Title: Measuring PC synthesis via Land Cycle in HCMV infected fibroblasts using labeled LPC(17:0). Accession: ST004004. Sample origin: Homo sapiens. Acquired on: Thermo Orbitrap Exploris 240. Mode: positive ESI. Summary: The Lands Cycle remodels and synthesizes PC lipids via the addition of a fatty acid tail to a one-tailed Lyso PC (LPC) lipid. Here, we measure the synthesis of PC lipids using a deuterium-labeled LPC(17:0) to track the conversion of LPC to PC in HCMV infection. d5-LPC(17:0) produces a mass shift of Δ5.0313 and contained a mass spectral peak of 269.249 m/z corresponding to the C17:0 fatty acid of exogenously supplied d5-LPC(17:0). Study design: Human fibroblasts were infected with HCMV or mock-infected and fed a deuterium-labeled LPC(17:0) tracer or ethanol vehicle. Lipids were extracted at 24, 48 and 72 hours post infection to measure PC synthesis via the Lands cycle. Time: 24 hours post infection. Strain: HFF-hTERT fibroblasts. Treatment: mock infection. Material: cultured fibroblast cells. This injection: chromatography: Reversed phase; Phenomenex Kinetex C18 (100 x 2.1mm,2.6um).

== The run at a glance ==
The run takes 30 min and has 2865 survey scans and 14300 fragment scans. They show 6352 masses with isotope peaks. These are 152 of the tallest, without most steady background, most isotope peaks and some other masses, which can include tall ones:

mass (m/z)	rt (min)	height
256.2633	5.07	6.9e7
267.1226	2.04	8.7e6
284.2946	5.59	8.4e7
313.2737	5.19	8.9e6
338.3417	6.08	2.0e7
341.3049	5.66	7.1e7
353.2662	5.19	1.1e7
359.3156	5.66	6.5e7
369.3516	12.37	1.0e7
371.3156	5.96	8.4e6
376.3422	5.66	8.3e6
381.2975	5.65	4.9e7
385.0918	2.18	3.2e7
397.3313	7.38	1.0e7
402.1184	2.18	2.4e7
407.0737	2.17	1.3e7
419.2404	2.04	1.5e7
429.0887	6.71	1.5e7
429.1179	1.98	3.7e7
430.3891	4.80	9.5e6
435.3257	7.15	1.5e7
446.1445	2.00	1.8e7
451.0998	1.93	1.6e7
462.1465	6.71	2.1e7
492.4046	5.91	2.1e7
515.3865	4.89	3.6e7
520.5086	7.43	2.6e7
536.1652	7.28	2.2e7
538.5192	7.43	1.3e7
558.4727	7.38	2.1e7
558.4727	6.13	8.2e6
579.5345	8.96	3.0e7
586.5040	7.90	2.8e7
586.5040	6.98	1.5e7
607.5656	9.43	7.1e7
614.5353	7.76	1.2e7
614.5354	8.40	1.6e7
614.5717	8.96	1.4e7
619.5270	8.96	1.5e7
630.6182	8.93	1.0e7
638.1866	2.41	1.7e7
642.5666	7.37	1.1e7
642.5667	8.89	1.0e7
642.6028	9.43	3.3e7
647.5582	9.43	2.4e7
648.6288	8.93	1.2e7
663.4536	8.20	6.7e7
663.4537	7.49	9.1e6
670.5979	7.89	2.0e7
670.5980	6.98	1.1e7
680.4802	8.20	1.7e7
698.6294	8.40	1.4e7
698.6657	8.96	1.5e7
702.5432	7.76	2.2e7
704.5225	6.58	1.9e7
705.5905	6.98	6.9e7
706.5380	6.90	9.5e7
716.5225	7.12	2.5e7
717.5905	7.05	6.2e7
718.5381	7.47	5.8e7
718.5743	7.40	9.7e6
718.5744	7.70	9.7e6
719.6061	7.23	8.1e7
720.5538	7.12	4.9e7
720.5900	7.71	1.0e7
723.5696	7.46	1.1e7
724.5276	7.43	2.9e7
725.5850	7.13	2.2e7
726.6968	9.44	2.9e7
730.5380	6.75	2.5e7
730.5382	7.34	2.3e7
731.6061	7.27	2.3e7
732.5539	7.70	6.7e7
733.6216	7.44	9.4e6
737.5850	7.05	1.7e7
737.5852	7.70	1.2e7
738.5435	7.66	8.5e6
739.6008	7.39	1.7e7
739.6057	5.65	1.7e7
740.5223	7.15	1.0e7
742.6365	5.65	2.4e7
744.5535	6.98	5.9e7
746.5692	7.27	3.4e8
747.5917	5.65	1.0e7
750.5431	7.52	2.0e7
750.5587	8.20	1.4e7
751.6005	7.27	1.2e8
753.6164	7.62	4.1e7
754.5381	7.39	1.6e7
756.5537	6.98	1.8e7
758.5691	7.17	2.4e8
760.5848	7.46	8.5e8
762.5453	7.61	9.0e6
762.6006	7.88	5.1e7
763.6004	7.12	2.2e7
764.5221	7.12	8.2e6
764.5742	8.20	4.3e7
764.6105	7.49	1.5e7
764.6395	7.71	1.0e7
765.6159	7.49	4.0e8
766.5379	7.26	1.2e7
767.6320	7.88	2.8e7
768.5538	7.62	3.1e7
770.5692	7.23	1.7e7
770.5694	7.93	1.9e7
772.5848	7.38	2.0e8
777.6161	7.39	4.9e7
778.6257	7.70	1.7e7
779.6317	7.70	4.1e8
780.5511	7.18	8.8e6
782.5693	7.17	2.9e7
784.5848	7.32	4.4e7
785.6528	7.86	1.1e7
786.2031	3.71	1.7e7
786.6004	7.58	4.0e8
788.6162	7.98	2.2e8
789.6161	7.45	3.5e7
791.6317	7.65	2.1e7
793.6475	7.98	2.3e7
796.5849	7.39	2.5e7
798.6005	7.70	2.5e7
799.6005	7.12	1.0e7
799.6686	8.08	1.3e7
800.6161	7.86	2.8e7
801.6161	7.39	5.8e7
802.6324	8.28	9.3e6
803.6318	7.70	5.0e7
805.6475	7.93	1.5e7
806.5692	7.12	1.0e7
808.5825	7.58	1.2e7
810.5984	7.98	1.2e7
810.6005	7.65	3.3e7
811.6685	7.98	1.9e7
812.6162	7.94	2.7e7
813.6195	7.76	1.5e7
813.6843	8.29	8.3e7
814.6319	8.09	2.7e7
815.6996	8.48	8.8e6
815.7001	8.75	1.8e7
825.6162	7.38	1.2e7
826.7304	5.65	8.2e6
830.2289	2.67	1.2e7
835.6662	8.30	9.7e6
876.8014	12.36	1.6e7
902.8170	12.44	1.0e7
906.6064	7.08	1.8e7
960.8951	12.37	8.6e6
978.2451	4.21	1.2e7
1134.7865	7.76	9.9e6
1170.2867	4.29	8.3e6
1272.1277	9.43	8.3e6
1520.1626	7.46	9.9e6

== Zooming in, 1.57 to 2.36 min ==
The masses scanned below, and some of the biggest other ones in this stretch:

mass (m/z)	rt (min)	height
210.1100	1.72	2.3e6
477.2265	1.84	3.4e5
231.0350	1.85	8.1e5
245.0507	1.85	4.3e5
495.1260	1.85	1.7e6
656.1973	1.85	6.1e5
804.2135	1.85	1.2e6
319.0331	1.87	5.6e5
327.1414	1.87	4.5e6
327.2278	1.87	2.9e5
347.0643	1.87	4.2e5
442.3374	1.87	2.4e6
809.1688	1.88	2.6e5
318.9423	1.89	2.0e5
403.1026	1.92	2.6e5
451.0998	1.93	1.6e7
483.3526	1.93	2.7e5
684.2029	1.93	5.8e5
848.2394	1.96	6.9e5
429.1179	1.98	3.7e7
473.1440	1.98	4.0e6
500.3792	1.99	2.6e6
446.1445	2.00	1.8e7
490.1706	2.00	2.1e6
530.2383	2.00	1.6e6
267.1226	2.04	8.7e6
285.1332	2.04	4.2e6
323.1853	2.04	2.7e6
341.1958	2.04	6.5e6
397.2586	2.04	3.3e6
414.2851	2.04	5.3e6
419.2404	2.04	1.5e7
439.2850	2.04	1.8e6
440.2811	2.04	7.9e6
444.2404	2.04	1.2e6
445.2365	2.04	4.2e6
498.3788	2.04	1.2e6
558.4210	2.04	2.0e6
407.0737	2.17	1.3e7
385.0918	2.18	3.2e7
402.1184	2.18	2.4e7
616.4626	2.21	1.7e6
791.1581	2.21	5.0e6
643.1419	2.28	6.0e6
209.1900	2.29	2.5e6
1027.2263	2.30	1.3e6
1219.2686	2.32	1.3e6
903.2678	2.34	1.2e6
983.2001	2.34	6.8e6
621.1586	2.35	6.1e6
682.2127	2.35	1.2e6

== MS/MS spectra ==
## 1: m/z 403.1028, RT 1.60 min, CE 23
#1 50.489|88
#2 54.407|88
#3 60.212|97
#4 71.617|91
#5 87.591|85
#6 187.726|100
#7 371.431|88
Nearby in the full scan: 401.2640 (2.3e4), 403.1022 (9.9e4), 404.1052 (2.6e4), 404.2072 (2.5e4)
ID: Best ion formula, uncertain: C20H19O9+. Another ion of the same compound would help confirm this. Some main peaks are unassigned, so the spectrum may be mixed.

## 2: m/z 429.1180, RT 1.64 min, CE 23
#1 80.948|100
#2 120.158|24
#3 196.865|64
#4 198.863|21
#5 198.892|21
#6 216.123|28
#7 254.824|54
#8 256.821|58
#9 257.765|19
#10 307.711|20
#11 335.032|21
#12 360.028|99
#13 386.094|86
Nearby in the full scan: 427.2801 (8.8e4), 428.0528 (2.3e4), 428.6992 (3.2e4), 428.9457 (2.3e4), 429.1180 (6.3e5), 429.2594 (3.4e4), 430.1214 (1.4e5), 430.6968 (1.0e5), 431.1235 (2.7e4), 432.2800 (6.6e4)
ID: Best ion formula, uncertain: C22H21O9+. This scan alone may not settle the call. Some main peaks are unassigned, so the spectrum may be mixed.

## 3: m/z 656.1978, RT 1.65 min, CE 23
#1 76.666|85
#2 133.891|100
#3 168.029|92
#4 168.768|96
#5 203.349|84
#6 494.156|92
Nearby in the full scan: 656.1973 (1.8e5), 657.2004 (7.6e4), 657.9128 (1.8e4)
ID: Best ion formula, uncertain: C32H34NO14+. Some main peaks are unassigned, so the spectrum may be mixed.

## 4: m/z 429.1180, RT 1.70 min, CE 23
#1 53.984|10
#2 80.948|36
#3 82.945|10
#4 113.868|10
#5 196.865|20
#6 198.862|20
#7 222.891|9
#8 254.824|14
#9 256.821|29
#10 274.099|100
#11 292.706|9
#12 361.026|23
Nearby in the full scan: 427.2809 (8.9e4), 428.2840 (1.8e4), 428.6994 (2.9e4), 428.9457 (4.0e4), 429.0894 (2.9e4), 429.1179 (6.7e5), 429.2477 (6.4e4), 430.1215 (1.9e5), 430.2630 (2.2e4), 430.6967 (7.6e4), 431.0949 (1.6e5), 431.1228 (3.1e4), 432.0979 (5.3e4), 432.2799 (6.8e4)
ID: Best ion formula, uncertain: C22H21O9+. This scan alone may not settle the call. Some main peaks are unassigned, so the spectrum may be mixed.

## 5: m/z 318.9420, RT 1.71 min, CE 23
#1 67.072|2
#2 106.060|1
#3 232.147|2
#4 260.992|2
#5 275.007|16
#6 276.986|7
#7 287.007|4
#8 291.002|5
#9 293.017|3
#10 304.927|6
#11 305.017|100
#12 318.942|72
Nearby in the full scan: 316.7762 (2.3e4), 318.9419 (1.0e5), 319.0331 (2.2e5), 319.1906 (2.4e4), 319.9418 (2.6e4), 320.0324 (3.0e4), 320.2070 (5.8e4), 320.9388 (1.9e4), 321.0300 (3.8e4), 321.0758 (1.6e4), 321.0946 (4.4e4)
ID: Likely inorganic or metal-containing ion. This scan alone may not settle the call. The spectrum may be mixed.

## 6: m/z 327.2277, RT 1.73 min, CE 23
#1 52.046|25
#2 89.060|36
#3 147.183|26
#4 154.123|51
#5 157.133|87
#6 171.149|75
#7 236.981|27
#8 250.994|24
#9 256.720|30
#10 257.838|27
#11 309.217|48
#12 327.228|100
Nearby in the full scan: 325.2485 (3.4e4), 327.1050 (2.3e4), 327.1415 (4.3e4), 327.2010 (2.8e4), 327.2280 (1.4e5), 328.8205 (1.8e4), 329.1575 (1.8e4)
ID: Best ion formula, uncertain: C17H31N2O4+.
Peak formulas, by exact mass: 154.123 C9H16NO+; 157.133 C8H17N2O+; 171.149 C9H19N2O+; 309.217 C17H29N2O3+ (loss of H2O); 327.228 precursor

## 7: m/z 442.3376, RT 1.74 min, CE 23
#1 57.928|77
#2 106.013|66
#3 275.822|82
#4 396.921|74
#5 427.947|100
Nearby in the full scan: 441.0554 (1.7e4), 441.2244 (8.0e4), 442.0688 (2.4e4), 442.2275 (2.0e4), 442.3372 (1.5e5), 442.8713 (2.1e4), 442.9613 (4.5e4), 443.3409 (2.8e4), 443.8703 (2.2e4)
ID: Best ion formula, uncertain: C21H48NO8+. This scan alone may not settle the call.

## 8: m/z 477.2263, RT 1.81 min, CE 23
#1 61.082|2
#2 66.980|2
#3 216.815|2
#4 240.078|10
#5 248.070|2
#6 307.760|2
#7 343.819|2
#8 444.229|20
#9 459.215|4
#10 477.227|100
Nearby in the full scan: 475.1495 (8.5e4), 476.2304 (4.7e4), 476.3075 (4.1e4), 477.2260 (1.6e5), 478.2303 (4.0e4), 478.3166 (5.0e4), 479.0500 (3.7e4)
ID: Losses from the precursor: H2O to 459.215. Candidate ion formulas, none certain: C28H30N4NaO2+ 0.21. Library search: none.

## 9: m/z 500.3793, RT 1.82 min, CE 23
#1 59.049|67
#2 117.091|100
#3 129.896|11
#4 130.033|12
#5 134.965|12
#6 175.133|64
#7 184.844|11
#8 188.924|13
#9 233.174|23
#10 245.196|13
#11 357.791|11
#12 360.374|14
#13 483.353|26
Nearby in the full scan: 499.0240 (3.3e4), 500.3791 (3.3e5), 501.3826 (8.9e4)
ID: C24H50O9, seen as [M+NH4]+; assigned to PPG (8), CC(O)COC(C)COC(C)COC(C)COC(C)COC(C)COC(C)COC(C)CO. Likely class: Organooxygen compounds.
Peak formulas, by exact mass: 59.049 C3H7O+; 117.091 C6H13O2+; 175.133 C9H19O3+; 233.174 C12H25O4+; 483.353 C24H51O9+ (loss of NH3)
Chance of each structure for C24H50O9 [M+NH4]+: PPG (8), CC(O)COC(C)COC(C)COC(C)COC(C)COC(C)COC(C)COC(C)CO 90%; something else 10%

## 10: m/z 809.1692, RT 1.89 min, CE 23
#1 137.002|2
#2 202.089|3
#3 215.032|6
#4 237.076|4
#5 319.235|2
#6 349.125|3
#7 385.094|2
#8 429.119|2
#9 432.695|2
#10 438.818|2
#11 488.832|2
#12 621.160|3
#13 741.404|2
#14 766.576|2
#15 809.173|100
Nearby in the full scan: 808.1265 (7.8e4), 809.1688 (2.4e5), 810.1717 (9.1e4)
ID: Best ion formula, uncertain: C40H34NaO17+. Another ion of the same compound would help confirm this.

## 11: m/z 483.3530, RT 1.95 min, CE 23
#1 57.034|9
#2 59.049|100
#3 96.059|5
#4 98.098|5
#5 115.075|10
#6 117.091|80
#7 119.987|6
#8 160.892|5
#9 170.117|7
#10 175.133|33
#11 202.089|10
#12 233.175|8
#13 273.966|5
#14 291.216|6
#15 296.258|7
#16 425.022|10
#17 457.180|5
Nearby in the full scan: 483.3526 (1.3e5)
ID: Comes out with scan 9, and the two masses fit one molecule, C24H50O9, as [M+NH4]+ there and [M+H]+ here. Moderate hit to PPG (8), CC(O)COC(C)COC(C)COC(C)COC(C)COC(C)COC(C)COC(C)CO; C24H50O9 as [M+H]+. The formula is firmer than the structure.
Peak formulas, by exact mass: 57.034 C3H5O+; 59.049 C3H7O+; 115.075 C6H11O2+; 117.091 C6H13O2+; 175.133 C9H19O3+; 233.175 C12H25O4+

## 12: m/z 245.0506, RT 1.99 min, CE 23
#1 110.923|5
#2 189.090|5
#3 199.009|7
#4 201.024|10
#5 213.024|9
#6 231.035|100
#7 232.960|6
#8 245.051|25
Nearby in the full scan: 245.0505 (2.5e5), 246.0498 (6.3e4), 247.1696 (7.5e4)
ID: Candidate ion formulas, none certain: C10H14ClN2OS+ 0.47. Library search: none.

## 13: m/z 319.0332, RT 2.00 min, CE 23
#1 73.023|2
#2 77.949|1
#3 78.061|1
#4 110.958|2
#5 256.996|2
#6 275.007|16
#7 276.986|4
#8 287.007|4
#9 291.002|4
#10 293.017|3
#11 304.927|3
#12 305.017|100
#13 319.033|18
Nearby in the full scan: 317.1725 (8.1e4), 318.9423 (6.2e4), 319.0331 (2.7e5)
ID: Candidate ion formulas, none certain: C8H15O11S+ 0.78. Under C8H15O11S+: fragments: 305.017 C7H13O11S+, 275.007 C6H11O10S+. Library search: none.

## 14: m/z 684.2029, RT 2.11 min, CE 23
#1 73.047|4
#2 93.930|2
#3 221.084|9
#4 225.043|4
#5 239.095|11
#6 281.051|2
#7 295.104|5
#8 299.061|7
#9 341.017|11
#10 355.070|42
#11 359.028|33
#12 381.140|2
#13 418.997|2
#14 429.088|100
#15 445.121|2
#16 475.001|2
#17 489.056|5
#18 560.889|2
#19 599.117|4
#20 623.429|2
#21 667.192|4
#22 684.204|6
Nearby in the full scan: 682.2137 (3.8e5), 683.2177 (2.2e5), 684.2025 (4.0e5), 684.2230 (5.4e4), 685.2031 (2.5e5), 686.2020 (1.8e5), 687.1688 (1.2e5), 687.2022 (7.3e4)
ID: Likely siloxane background ion.

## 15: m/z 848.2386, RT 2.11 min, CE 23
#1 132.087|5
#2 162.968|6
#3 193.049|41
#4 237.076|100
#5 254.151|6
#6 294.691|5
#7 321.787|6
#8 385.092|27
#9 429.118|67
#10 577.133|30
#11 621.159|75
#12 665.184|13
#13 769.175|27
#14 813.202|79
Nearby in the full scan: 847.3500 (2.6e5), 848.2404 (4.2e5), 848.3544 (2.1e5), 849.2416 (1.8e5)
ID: C42H42NO18+; most likely C42H38O18 as [M+NH4]+. No structure assigned.
Peak formulas, by exact mass: 193.049 C10H9O4+; 237.076 C12H13O5+; 385.092 C20H17O8+; 429.118 C22H21O9+; 577.133 C30H25O12+; 621.159 C32H29O13+; 665.184 C34H33O14+; 769.175 C40H33O16+; 813.202 C42H37O17+ (loss of H2O + NH3)
Chance of each structure for C42H38O18 [M+NH4]+: O=C(OCCO)c1ccc(C(=O)OCCOC(=O)c2ccc(C(=O)OCCOC(=O)c3ccc(C(=O)OCCOC(=O)c4ccc(C(=O)OCCO)cc4)cc3)cc2)cc1 48%; something else 52%

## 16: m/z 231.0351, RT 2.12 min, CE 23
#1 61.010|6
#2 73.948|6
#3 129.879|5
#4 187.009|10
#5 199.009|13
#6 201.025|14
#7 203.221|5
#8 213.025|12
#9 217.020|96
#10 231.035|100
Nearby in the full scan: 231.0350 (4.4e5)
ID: Likely metal adduct ion.

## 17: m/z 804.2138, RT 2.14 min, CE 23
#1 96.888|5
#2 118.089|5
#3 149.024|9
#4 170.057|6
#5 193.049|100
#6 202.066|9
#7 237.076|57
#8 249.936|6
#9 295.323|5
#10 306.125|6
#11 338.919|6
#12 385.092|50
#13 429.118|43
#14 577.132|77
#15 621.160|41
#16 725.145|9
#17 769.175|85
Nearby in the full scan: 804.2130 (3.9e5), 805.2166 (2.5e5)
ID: C40H38NO17+; most likely C40H34O17 as [M+NH4]+. No structure assigned.
Peak formulas, by exact mass: 149.024 C8H5O3+; 193.049 C10H9O4+; 202.066 C15H8N+; 237.076 C12H13O5+; 385.092 C20H17O8+; 429.118 C22H21O9+; 577.132 C30H25O12+; 621.160 C32H29O13+; 769.175 C40H33O16+ (loss of H2O + NH3)
Chance of each structure for C40H34O17 [M+NH4]+: O=C(O)c1ccc(C(=O)OCCOC(=O)c2ccc(C(=O)OCCOC(=O)c3ccc(C(=O)OCCOC(=O)c4ccc(C(=O)OCCO)cc4)cc3)cc2)cc1 45%; something else 55%

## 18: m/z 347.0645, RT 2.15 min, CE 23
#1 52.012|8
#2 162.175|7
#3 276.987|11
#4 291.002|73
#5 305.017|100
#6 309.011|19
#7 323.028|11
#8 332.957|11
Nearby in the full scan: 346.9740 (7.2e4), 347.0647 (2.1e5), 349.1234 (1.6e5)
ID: Losses from the precursor: C3H6 to 305.017, C4H8 to 291.002. No formula scored well. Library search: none.

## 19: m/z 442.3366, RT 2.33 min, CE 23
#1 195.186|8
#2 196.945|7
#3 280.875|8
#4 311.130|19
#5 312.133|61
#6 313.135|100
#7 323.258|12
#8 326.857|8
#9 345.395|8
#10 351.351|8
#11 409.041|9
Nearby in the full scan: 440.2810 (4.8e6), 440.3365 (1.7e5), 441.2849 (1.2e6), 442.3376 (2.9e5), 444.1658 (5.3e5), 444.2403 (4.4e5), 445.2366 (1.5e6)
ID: Best ion formula, uncertain: C21H48NO8+. Some main peaks are unassigned, so the spectrum may be mixed.

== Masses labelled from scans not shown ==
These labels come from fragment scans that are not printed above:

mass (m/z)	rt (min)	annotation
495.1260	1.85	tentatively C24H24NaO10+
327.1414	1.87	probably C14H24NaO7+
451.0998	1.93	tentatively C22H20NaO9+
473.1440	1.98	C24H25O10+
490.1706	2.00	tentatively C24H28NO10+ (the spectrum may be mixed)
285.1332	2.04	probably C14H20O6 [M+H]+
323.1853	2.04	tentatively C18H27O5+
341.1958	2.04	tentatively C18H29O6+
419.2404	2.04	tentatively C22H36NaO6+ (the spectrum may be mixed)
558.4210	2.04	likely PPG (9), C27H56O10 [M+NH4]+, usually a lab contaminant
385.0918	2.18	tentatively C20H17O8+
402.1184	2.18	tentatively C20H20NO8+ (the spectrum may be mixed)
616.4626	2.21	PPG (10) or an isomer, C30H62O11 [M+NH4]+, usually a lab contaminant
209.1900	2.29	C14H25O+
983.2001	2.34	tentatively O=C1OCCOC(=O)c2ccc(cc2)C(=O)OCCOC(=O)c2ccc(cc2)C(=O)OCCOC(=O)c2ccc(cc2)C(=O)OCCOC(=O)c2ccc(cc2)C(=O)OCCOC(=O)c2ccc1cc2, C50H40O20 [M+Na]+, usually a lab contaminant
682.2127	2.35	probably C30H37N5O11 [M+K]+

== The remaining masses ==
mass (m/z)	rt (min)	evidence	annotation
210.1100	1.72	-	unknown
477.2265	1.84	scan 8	unknown
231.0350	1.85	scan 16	probably a metal adduct ion
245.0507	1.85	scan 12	unknown
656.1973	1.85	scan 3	tentatively C32H34NO14+ (the spectrum may be mixed)
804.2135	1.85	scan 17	probably C40H34O17 [M+NH4]+
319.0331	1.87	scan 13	unknown
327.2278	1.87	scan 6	tentatively C17H31N2O4+
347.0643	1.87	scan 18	unknown
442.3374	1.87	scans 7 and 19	tentatively C21H48NO8+
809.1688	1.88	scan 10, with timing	probably [M+Na]+ of the molecule that gives 804.2135 (C40H34O17)
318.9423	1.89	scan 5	probably an inorganic or metal-containing ion
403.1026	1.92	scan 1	tentatively C20H19O9+ (the spectrum may be mixed)
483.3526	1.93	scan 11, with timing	probably [M+H]+ of the molecule that gives 500.3792 (PPG (8)), usually a lab contaminant
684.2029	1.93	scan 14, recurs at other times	probably a siloxane background ion (perhaps background, or a peak's tail)
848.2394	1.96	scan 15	probably C42H38O18 [M+NH4]+
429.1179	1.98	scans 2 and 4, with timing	probably [M+H]+ of the molecule that gives 451.0998 (tentatively C22H20O9)
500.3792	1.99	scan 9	PPG (8), C24H50O9 [M+NH4]+, usually a lab contaminant
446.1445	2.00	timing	probably [M+NH4]+ of the molecule that gives 451.0998 (tentatively C22H20O9)
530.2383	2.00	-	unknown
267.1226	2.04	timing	probably [M+H-H2O]+ of the molecule that gives 285.1332 (C14H20O6)
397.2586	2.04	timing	probably [M+H]+ of the molecule that gives 419.2404 (tentatively C22H36O6)
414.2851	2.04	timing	probably [M+NH4]+ of the molecule that gives 419.2404 (tentatively C22H36O6)
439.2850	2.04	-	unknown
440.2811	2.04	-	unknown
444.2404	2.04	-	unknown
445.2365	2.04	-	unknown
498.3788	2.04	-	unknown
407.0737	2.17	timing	probably [M+Na]+ of the molecule that gives 385.0918 (tentatively C20H16O8)
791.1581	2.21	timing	probably [2M+Na]+ of the molecule that gives 385.0918 (tentatively C20H16O8)
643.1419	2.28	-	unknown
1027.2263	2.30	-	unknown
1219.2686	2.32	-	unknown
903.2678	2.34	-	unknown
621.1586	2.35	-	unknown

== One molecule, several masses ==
- At 1.85 min, 2 masses probably come from one molecule, C40H34O17: 804.2135 [M+NH4]+ and 809.1688 [M+Na]+.
- At 1.93 min, 3 masses probably come from one molecule, C22H20O9: 451.0998 [M+Na]+, 429.1179 [M+H]+ and 446.1445 [M+NH4]+.
- At 1.99 min, 2 masses probably come from one molecule, PPG (8) (C24H50O9), usually a lab contaminant: 500.3792 [M+NH4]+ and 483.3526 [M+H]+.
- At 2.04 min, 2 masses probably come from one molecule, C14H20O6: 285.1332 [M+H]+ and 267.1226 [M+H-H2O]+.
- At 2.04 min, 3 masses probably come from one molecule, C22H36O6: 419.2404 [M+Na]+, 397.2586 [M+H]+ and 414.2851 [M+NH4]+.
- At 2.18 min, 3 masses probably come from one molecule, C20H16O8: 385.0918 [M+H]+, 407.0737 [M+Na]+ and 791.1581 [2M+Na]+.